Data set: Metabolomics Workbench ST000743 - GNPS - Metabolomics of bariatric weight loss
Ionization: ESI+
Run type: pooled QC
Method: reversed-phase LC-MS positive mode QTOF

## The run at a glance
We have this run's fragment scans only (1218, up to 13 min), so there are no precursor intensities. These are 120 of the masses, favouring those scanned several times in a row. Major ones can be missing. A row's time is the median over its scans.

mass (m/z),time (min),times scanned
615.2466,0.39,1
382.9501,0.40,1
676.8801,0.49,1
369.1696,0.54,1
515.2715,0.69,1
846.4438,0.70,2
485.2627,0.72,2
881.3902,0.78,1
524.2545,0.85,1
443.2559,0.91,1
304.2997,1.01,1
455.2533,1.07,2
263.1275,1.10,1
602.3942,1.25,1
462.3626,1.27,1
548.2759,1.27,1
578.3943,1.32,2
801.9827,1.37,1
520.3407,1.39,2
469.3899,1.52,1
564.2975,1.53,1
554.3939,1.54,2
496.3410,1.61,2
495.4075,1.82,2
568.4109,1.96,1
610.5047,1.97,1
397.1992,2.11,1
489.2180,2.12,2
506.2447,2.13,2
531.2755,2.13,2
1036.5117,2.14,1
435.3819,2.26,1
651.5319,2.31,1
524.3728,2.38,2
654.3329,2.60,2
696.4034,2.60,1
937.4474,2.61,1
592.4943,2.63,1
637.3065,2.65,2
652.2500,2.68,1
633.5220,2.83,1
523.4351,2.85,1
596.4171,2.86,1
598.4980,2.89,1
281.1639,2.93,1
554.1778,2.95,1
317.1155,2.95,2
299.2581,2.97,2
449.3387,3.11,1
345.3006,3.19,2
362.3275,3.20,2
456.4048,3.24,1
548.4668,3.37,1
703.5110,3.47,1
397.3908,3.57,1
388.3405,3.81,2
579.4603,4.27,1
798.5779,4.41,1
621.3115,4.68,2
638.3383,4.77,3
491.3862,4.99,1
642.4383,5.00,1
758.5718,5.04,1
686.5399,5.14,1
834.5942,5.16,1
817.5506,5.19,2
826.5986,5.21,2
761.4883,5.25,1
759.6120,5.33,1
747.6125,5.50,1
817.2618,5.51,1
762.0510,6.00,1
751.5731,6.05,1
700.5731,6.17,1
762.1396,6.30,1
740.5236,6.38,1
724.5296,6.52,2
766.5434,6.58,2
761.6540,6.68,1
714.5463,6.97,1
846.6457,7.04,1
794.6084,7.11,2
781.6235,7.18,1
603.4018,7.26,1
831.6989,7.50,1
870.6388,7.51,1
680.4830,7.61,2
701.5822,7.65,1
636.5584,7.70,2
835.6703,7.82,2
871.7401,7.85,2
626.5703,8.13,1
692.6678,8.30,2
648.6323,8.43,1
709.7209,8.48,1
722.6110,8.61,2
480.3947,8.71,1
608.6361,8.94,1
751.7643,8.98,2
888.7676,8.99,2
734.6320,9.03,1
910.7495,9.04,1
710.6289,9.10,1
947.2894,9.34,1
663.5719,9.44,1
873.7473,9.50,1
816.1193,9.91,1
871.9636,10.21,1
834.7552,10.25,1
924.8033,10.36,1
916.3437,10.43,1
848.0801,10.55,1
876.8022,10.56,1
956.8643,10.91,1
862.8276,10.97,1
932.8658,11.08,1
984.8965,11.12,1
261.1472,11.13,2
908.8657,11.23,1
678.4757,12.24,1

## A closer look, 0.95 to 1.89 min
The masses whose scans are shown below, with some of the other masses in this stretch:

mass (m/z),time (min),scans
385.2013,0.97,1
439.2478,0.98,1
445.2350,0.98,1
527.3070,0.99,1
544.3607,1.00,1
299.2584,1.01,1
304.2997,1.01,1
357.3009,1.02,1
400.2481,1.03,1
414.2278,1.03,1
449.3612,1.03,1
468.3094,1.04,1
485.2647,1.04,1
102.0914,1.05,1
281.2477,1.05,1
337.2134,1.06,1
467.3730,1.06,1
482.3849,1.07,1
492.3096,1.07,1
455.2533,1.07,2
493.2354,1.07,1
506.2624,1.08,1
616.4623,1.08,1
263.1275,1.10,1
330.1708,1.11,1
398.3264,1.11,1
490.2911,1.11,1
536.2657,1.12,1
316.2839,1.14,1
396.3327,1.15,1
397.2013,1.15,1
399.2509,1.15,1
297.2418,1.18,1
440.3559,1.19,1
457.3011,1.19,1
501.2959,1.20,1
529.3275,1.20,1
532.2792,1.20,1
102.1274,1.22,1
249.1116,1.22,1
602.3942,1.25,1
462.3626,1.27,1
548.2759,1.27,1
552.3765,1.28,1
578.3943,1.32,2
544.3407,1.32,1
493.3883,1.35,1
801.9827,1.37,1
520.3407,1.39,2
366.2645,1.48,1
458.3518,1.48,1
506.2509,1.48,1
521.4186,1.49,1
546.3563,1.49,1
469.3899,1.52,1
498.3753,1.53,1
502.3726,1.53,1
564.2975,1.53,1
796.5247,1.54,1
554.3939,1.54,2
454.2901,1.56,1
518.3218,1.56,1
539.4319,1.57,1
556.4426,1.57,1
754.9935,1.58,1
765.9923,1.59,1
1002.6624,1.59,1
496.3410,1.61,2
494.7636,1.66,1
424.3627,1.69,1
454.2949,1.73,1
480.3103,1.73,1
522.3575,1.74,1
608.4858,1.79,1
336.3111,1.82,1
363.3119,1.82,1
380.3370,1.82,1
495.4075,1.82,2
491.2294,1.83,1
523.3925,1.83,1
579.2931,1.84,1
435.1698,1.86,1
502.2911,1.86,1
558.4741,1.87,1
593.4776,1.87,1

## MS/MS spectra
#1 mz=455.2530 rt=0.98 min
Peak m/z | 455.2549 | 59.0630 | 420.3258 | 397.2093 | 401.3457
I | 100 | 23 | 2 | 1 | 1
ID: Best ion formula, uncertain: C26H35N2O5+. Another ion of the same compound would help confirm this.

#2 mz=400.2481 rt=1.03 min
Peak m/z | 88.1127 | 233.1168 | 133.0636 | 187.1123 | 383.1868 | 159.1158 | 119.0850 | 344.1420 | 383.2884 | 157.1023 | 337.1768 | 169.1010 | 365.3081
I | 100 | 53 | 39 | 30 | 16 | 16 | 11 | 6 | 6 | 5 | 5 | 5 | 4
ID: Fragments with one fitting formula: 119.0850 C9H11+, 88.1127 C5H14N+. Formula: undetermined. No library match.

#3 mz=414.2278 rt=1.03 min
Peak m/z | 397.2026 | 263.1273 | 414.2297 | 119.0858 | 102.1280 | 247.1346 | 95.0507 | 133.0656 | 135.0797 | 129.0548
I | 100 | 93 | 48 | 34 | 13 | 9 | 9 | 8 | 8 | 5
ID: C24H32NO5+; most likely C24H28O5 as [M+NH4]+. No structure assigned. (p = 0.85).
Fragment ions:
119.0858: C9H11+
129.0548: C6H9O3+
133.0656: C9H9O+
135.0797: C9H11O+
263.1273: C15H19O4+
397.2026: C24H29O5+
414.2297: precursor

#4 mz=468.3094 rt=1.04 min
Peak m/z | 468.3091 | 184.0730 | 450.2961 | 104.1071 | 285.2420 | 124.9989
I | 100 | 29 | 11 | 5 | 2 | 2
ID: lysophosphatidylcholine; LPC 14:0; C22H46NO7P; [M+H]+.
Fragment ions:
104.1071: C5H14NO+
124.9989: C2H6O4P+
184.0730: C5H15NO4P+
285.2420: C17H33O3+
450.2961: C22H45NO6P+
468.3091: precursor

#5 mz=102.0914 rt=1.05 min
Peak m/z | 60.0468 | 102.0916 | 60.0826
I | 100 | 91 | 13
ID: Best ion formula, uncertain: C5H12NO+.

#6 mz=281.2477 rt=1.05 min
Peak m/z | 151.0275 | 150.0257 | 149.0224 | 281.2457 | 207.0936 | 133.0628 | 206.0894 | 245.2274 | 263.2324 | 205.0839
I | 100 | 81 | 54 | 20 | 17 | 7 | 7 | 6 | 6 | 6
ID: Composition C18H33O2+; not identified further. Another ion of the same compound would help confirm this. Some main peaks are unassigned, so the spectrum may be mixed.

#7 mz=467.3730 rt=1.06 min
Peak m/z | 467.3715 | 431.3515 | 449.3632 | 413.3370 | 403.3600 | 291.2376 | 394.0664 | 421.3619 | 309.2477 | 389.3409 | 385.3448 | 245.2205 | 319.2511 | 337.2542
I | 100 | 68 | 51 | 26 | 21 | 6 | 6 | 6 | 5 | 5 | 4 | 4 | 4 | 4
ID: Best ion formula, uncertain: C28H51O5+. A better scan would help confirm this. (p = 0.82).
Candidates for C28H50O5 [M+H]+, with the chance of each:
CC(C)C(C)CCC(C)C1CC(O)C2C3C(O)C(O)C4(O)CC(O)CCC4(C)C3CCC12C (0.11)
not listed (0.89)
Fragment ions:
385.3448: C27H45O+
389.3409: C26H45O2+
431.3515: C28H47O3+
449.3632: C28H49O4+
467.3715: precursor

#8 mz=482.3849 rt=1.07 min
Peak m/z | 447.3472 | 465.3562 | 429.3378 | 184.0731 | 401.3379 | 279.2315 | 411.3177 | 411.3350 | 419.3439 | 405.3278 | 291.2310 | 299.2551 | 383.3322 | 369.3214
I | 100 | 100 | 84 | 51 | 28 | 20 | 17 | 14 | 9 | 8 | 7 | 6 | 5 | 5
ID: Mass differences fit NH3 to 465.3562, H2O + NH3 to 447.3472. Formula candidates: C28H52NO5+ 0.88. The first would be C28H48O5 as [M+NH4]+. Under C28H52NO5+: fragment formulas: 465.3562 C28H49O5+, 447.3472 C28H47O4+, 429.3378 C28H45O3+, 383.3322 C27H43O+, 291.2310 C19H31O2+, 279.2315 C18H31O2+. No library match.

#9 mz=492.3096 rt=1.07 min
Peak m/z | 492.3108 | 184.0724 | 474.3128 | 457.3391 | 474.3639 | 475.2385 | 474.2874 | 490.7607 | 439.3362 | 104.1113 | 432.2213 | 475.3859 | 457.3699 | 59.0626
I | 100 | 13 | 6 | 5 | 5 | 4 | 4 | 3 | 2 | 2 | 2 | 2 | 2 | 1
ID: Likely the lipid LPC 16:2 (C24H46NO7P, [M+H]+).

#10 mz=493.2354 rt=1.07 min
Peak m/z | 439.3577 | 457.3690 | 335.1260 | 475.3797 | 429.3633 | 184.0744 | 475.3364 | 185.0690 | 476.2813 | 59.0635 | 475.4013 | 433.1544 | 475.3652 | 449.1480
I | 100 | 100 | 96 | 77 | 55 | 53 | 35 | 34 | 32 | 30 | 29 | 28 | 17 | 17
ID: Formula: undetermined. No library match.

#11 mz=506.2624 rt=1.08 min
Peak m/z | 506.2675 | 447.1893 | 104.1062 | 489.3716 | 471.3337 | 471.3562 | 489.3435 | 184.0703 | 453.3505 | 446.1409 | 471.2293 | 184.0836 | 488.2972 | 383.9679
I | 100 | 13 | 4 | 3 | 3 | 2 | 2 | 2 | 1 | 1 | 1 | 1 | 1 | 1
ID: Appears at about the same time as scan 4, and the two masses fit one molecule, C22H46NO7P, as [M+H]+ there and [M+K]+ here. Going by this scan only: Mass differences fit C3H9N to 447.1893. Fragments with one fitting formula: 104.1062 C5H14NO+. Possible markers: 104.1062 (choline). Formula: undetermined. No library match.

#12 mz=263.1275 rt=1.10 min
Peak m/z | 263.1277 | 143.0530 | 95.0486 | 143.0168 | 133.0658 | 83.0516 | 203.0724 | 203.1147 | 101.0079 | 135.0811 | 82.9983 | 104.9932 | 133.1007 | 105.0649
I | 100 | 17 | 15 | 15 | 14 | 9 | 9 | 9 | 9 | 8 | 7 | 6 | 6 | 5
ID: Composition C15H19O4+; not identified further. A better scan would help confirm this.

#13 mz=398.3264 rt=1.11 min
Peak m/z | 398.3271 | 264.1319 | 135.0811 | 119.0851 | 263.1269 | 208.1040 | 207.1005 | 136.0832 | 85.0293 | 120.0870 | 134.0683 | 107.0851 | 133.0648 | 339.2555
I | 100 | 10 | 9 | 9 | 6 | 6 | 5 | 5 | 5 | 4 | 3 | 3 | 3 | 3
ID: Best ion formula, uncertain: C23H44NO4+.

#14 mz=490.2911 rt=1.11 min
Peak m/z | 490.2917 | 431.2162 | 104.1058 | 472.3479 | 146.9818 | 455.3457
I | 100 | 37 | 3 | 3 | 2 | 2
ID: Appears at about the same time as scan 4, and together they fit one molecule, C22H46NO7P, as [M+H]+ there and [M+Na]+ here. A weak lead: LPC 14:0, C22H46NO7P, [M+Na]+. (p = 0.51).
Fragment ions:
146.9818: C2H5NaO4P+
431.2162: C19H37NaO7P+
490.2917: precursor

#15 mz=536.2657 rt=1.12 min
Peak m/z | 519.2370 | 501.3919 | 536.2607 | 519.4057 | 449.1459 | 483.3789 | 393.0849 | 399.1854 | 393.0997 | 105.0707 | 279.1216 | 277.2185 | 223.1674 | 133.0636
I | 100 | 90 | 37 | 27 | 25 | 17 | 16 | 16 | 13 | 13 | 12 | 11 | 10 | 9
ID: Mass differences fit NH3 to 519.2370. Fragments with one fitting formula: 105.0707 C8H9+. Formula: undetermined. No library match.

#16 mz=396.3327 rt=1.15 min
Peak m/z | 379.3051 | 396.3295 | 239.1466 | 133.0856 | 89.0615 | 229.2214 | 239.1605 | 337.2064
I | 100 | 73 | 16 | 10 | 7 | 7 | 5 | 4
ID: Best ion formula, uncertain: C20H46NO6+. The call may need more than this one scan. (p = 0.55).
Fragment ions:
133.0856: C6H13O3+
379.3051: C20H43O6+
396.3295: precursor

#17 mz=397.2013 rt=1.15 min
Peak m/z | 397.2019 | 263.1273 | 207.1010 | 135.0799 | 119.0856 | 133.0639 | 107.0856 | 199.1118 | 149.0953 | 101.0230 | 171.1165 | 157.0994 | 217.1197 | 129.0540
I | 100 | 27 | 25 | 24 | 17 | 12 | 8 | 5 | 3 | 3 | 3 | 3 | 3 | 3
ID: Best ion formula, uncertain: C24H29O5+. (p = 0.58).
Candidates for C24H30O6 [M+H-H2O]+, with the chance of each:
Dimethyldibenzylidene sorbitol, Cc1ccc(C2OC3COC(c4ccc(C)c(C)c4)OC3C(C(O)CO)O2)cc1C (0.10)
Cc1cc(C)cc(C2OC3COC(c4cc(C)cc(C)c4)OC3C(C(O)CO)O2)c1 (0.03)
not listed (0.87)
Fragment ions:
101.0230: C4H5O3+
107.0856: C8H11+
119.0856: C9H11+
129.0540: C6H9O3+
133.0639: C9H9O+
135.0799: C9H11O+
149.0953: C10H13O+
171.1165: C13H15+
199.1118: C14H15O+
207.1010: C12H15O3+
263.1273: C15H19O4+
397.2019: precursor

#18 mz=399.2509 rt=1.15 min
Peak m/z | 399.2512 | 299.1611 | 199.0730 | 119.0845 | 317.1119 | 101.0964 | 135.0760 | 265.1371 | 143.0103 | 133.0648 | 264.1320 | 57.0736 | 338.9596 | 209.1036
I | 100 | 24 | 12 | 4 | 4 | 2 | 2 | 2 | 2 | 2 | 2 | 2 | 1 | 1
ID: Likely Tri(butoxyethyl)phosphate, CCCCOCCOP(=O)(OCCOCCCC)OCCOCCCC (C18H39O7P, [M+H]+). (p = 0.81). Likely class: Organic phosphoric acids and derivatives.
Candidates for C18H39O7P [M+H]+, with the chance of each:
Tri(butoxyethyl)phosphate, CCCCOCCOP(=O)(OCCOCCCC)OCCOCCCC (0.81)
not listed (0.19)
Fragment ions:
101.0964: C6H13O+
119.0845: C9H11+
133.0648: C9H9O+
143.0103: C2H8O5P+
199.0730: C6H16O5P+
299.1611: C12H28O6P+
399.2512: precursor

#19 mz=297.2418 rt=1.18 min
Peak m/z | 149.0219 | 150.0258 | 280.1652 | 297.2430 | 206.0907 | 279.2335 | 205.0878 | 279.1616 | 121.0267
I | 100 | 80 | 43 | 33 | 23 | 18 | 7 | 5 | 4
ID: Best ion formula, uncertain: C18H33O3+. The call may need more than this one scan.

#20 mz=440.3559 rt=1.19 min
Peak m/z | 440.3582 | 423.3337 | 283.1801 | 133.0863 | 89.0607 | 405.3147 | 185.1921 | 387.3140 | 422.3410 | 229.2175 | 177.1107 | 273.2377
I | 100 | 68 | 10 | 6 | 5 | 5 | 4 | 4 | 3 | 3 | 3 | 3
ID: Best ion formula, uncertain: C22H50NO7+. A better scan would help confirm this. (p = 0.72).
Candidates for C22H46O7 [M+NH4]+, with the chance of each:
CCCCCCCCCCOCCOCCOCCOCCOCCOCCO (0.35)
CC(C)CCCCCCCOCCOCCOCCOCCOCCOCCO (0.03)
not listed (0.62)
Fragment ions:
89.0607: C4H9O2+
133.0863: C6H13O3+
229.2175: C14H29O2+
423.3337: C22H47O7+
440.3582: precursor

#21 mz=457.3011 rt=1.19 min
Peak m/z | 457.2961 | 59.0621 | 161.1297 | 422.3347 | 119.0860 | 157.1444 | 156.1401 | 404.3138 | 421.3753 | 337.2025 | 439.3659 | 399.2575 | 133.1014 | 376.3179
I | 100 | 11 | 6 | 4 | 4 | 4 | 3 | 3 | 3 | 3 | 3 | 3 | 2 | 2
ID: Fragments with one fitting formula: 133.1014 C10H13+, 119.0860 C9H11+. Formula: undetermined. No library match.

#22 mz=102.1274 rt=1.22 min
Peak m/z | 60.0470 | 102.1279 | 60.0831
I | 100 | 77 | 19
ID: Best ion formula, uncertain: C6H16N+.

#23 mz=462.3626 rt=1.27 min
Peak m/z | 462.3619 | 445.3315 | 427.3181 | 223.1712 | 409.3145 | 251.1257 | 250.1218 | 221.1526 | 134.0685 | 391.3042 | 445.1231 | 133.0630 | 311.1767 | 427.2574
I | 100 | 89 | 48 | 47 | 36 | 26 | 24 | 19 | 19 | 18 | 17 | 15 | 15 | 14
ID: Formula: undetermined. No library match.

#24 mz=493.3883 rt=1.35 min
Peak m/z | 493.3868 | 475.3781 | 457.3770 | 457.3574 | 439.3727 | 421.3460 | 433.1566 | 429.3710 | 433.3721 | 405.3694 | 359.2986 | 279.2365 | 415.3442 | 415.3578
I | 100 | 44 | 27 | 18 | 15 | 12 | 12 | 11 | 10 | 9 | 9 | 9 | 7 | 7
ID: Best ion formula, uncertain: C30H53O5+. A better scan would help confirm this.

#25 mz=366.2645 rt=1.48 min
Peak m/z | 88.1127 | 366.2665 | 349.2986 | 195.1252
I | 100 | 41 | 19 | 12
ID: Best ion formula, uncertain: C21H36NO4+. (p = 0.85).
Fragment ions:
88.1127: C5H14N+
195.1252: C11H17NO2+•
366.2665: precursor

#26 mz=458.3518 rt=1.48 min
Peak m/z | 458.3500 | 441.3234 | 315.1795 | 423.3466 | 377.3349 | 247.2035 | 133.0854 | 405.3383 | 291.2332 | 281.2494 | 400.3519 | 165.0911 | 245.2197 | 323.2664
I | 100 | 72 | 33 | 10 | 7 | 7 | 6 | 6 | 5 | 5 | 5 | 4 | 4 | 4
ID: Mass differences fit NH3 to 441.3234. Formula: undetermined. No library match.

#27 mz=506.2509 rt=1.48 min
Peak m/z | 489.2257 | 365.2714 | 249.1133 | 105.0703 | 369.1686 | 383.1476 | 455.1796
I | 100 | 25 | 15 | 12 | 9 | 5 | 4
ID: Best ion formula, uncertain: C30H36NO6+. (p = 0.57).
Fragment ions:
105.0703: C8H9+
249.1133: C14H17O4+
369.1686: C22H25O5+
383.1476: C22H23O6+
489.2257: C30H33O6+

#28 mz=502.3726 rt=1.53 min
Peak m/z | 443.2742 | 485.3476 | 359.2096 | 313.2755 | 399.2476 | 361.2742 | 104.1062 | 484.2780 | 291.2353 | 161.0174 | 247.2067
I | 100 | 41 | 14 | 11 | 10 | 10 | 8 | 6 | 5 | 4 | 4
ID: Best ion formula, uncertain: C27H52NO7+.

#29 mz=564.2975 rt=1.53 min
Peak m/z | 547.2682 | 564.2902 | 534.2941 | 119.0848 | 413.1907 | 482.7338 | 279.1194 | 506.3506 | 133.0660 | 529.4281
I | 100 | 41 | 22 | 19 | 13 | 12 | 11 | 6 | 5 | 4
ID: Mass differences fit NH3 to 547.2682. Fragments with one fitting formula: 119.0848 C9H11+. Formula: undetermined. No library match.

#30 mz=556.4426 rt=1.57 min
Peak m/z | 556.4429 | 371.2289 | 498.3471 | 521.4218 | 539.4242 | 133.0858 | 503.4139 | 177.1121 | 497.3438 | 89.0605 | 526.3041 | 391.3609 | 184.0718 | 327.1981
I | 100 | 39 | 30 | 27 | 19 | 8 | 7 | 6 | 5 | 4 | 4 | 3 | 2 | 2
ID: Best ion formula, uncertain: C28H62NO9+. The call may need more than this one scan.

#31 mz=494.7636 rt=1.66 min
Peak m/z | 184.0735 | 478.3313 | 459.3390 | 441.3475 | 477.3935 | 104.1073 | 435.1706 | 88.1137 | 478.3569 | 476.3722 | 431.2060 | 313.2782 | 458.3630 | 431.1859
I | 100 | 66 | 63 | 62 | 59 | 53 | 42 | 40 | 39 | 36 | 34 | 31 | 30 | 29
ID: Fragments with one fitting formula: 104.1073 C5H14NO+. Possible markers: 104.1073 (choline). Formula: undetermined. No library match.

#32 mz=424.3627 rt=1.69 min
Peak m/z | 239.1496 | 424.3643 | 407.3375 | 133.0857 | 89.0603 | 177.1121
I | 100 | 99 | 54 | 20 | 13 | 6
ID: [M+NH4]+ of C22H46O6; probably Laureth-5, CCCCCCCCCCCCOCCOCCOCCOCCOCCO or a near isomer. (p = 0.78).
Fragment ions:
239.1496: C10H23O6+
407.3375: C22H47O6+
424.3643: precursor

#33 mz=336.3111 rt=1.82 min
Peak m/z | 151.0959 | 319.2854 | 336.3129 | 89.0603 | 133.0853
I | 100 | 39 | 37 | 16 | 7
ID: [M+NH4]+ of C18H38O4; probably Triethylene Glycol Monododecyl Ether, CCCCCCCCCCCCOCCOCCOCCO or a near isomer. (p = 0.70).
Fragment ions:
151.0959: C6H15O4+
319.2854: C18H39O4+
336.3129: precursor

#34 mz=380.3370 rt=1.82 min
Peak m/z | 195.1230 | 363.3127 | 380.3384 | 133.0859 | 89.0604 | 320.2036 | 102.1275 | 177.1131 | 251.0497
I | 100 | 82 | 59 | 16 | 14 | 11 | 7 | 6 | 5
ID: [M+NH4]+ of C20H42O5; probably 3,6,9,12-Tetraoxatetracosan-1-ol, CCCCCCCCCCCCOCCOCCOCCOCCO or a near isomer. (p = 0.79).
Fragment ions:
195.1230: C8H19O5+
380.3384: precursor

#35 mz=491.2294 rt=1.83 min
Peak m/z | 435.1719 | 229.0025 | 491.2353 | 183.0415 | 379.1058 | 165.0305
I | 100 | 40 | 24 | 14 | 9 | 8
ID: Best ion formula, uncertain: C23H41O7P2+. (p = 0.59).
Fragment ions:
165.0305: C5H10O4P+
229.0025: C5H11O6P2+
379.1058: C15H25O7P2+
435.1719: C19H33O7P2+
491.2353: precursor

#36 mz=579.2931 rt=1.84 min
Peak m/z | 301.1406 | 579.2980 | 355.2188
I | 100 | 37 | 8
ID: Best ion formula, uncertain: C32H44NaO8+. A better scan would help confirm this. (p = 0.74).
Fragment ions:
301.1406: C16H22NaO4+
579.2980: precursor

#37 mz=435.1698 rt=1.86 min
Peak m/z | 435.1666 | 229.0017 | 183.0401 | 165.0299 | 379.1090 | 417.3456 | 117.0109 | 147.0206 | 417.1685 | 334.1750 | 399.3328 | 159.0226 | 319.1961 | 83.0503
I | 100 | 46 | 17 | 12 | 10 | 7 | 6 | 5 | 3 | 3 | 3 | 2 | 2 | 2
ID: C19H33O7P2+; most likely C19H32O7P2 as [M+H]+. No structure assigned. (p = 0.79).
Candidates for C19H32O7P2 [M+H]+, with the chance of each:
CC(C)(C)c1ccc(OP2OCC(CO)(COP(O)O)CO2)c(C(C)(C)C)c1 (in silico) (0.18)
not listed (0.82)
Fragment ions:
147.0206: C5H8O3P+
165.0299: C5H10O4P+
229.0017: C5H11O6P2+
379.1090: C15H25O7P2+
435.1666: precursor

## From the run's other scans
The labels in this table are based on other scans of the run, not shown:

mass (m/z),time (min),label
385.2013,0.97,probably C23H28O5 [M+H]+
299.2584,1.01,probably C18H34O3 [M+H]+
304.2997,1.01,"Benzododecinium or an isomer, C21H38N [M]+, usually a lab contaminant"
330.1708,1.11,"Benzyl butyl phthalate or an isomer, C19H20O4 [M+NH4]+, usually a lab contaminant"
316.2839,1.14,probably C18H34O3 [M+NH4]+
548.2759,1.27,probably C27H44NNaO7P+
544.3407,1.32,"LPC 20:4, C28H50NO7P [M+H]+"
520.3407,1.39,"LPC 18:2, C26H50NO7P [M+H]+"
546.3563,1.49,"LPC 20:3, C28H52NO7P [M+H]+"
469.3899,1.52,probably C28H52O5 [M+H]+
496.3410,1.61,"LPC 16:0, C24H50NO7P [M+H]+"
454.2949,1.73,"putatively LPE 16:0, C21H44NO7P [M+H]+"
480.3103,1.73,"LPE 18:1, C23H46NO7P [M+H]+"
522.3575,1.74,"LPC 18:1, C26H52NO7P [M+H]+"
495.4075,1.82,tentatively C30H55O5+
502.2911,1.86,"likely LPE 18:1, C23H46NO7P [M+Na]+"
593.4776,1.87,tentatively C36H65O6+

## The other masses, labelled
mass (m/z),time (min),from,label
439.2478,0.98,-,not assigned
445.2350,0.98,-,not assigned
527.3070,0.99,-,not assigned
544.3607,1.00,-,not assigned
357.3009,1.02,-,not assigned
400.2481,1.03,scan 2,not assigned
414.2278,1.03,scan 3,probably C24H28O5 [M+NH4]+
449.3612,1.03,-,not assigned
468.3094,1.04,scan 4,"LPC 14:0, C22H46NO7P [M+H]+"
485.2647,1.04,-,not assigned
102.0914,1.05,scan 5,tentatively C5H12NO+
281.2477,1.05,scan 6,probably C18H33O2+ (the spectrum may be mixed)
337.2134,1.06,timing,probably [M+K]+ of the molecule that gives 299.2584 (C18H34O3)
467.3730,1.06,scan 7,tentatively C28H51O5+
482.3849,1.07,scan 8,not assigned
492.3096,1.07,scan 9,"likely LPC 16:2, C24H46NO7P [M+H]+"
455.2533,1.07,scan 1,tentatively C26H35N2O5+
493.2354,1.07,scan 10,not assigned
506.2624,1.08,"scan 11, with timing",probably [M+K]+ of the molecule that gives 468.3094 (LPC 14:0)
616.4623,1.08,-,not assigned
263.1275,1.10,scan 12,probably C15H19O4+
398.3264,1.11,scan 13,tentatively C23H44NO4+
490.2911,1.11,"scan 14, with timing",probably [M+Na]+ of the molecule that gives 468.3094 (LPC 14:0)
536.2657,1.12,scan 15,not assigned
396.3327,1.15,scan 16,tentatively C20H46NO6+
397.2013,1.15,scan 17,tentatively C24H29O5+
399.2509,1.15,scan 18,"likely Tri(butoxyethyl)phosphate, C18H39O7P [M+H]+, usually a lab contaminant"
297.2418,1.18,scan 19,tentatively C18H33O3+
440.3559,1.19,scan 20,tentatively C22H50NO7+
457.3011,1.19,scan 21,not assigned
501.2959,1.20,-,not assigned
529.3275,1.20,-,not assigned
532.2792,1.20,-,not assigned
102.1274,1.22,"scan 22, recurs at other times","tentatively C6H16N+ (perhaps background, or a peak's tail)"
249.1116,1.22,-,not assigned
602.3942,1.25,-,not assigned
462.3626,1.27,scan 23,not assigned
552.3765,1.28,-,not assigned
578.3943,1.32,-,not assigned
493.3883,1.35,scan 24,tentatively C30H53O5+
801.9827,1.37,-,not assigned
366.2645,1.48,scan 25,tentatively C21H36NO4+
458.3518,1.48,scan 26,not assigned
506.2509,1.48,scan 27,tentatively C30H36NO6+
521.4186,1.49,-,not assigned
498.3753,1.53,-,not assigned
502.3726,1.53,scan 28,tentatively C27H52NO7+
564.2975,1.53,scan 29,not assigned
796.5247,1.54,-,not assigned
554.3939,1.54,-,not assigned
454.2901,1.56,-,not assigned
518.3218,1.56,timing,probably [M+Na]+ of the molecule that gives 496.3410 (LPC 16:0)
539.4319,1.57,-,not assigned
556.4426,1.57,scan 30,"tentatively C28H62NO9+, in a PEG-type series, so probably a contaminant"
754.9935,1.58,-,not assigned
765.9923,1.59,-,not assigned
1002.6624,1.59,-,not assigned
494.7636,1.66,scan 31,not assigned
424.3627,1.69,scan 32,"likely Laureth-5 or an isomer, C22H46O6 [M+NH4]+, usually a lab contaminant"
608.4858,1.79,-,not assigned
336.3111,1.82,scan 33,"likely Triethylene Glycol Monododecyl Ether or an isomer, C18H38O4 [M+NH4]+, usually a lab contaminant"
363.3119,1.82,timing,"probably [M+H]+ of the molecule that gives 380.3370 (likely 3,6,9,12-Tetraoxatetracosan-1-ol or an isomer), usually a lab contaminant"
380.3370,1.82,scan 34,"likely 3,6,9,12-Tetraoxatetracosan-1-ol or an isomer, C20H42O5 [M+NH4]+, usually a lab contaminant"
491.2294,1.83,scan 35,tentatively C23H41O7P2+
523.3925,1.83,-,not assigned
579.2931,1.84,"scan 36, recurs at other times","tentatively C32H44NaO8+ (perhaps background, or a peak's tail)"
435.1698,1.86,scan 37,probably C19H32O7P2 [M+H]+
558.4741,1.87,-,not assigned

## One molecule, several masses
- At 1.01 min, 2 masses probably come from one molecule, C18H34O3: 299.2584 [M+H]+ and 337.2134 [M+K]+.
- At 1.04 min, 3 masses probably come from one molecule, LPC 14:0 (C22H46NO7P): 468.3094 [M+H]+, 490.2911 [M+Na]+ and 506.2624 [M+K]+.
- At 1.61 min, 2 masses probably come from one molecule, LPC 16:0 (C24H50NO7P): 496.3410 [M+H]+ and 518.3218 [M+Na]+.
- At 1.82 min, 2 masses probably come from one molecule, likely 3,6,9,12-Tetraoxatetracosan-1-ol or an isomer (C20H42O5), usually a lab contaminant: 380.3370 [M+NH4]+ and 363.3119 [M+H]+.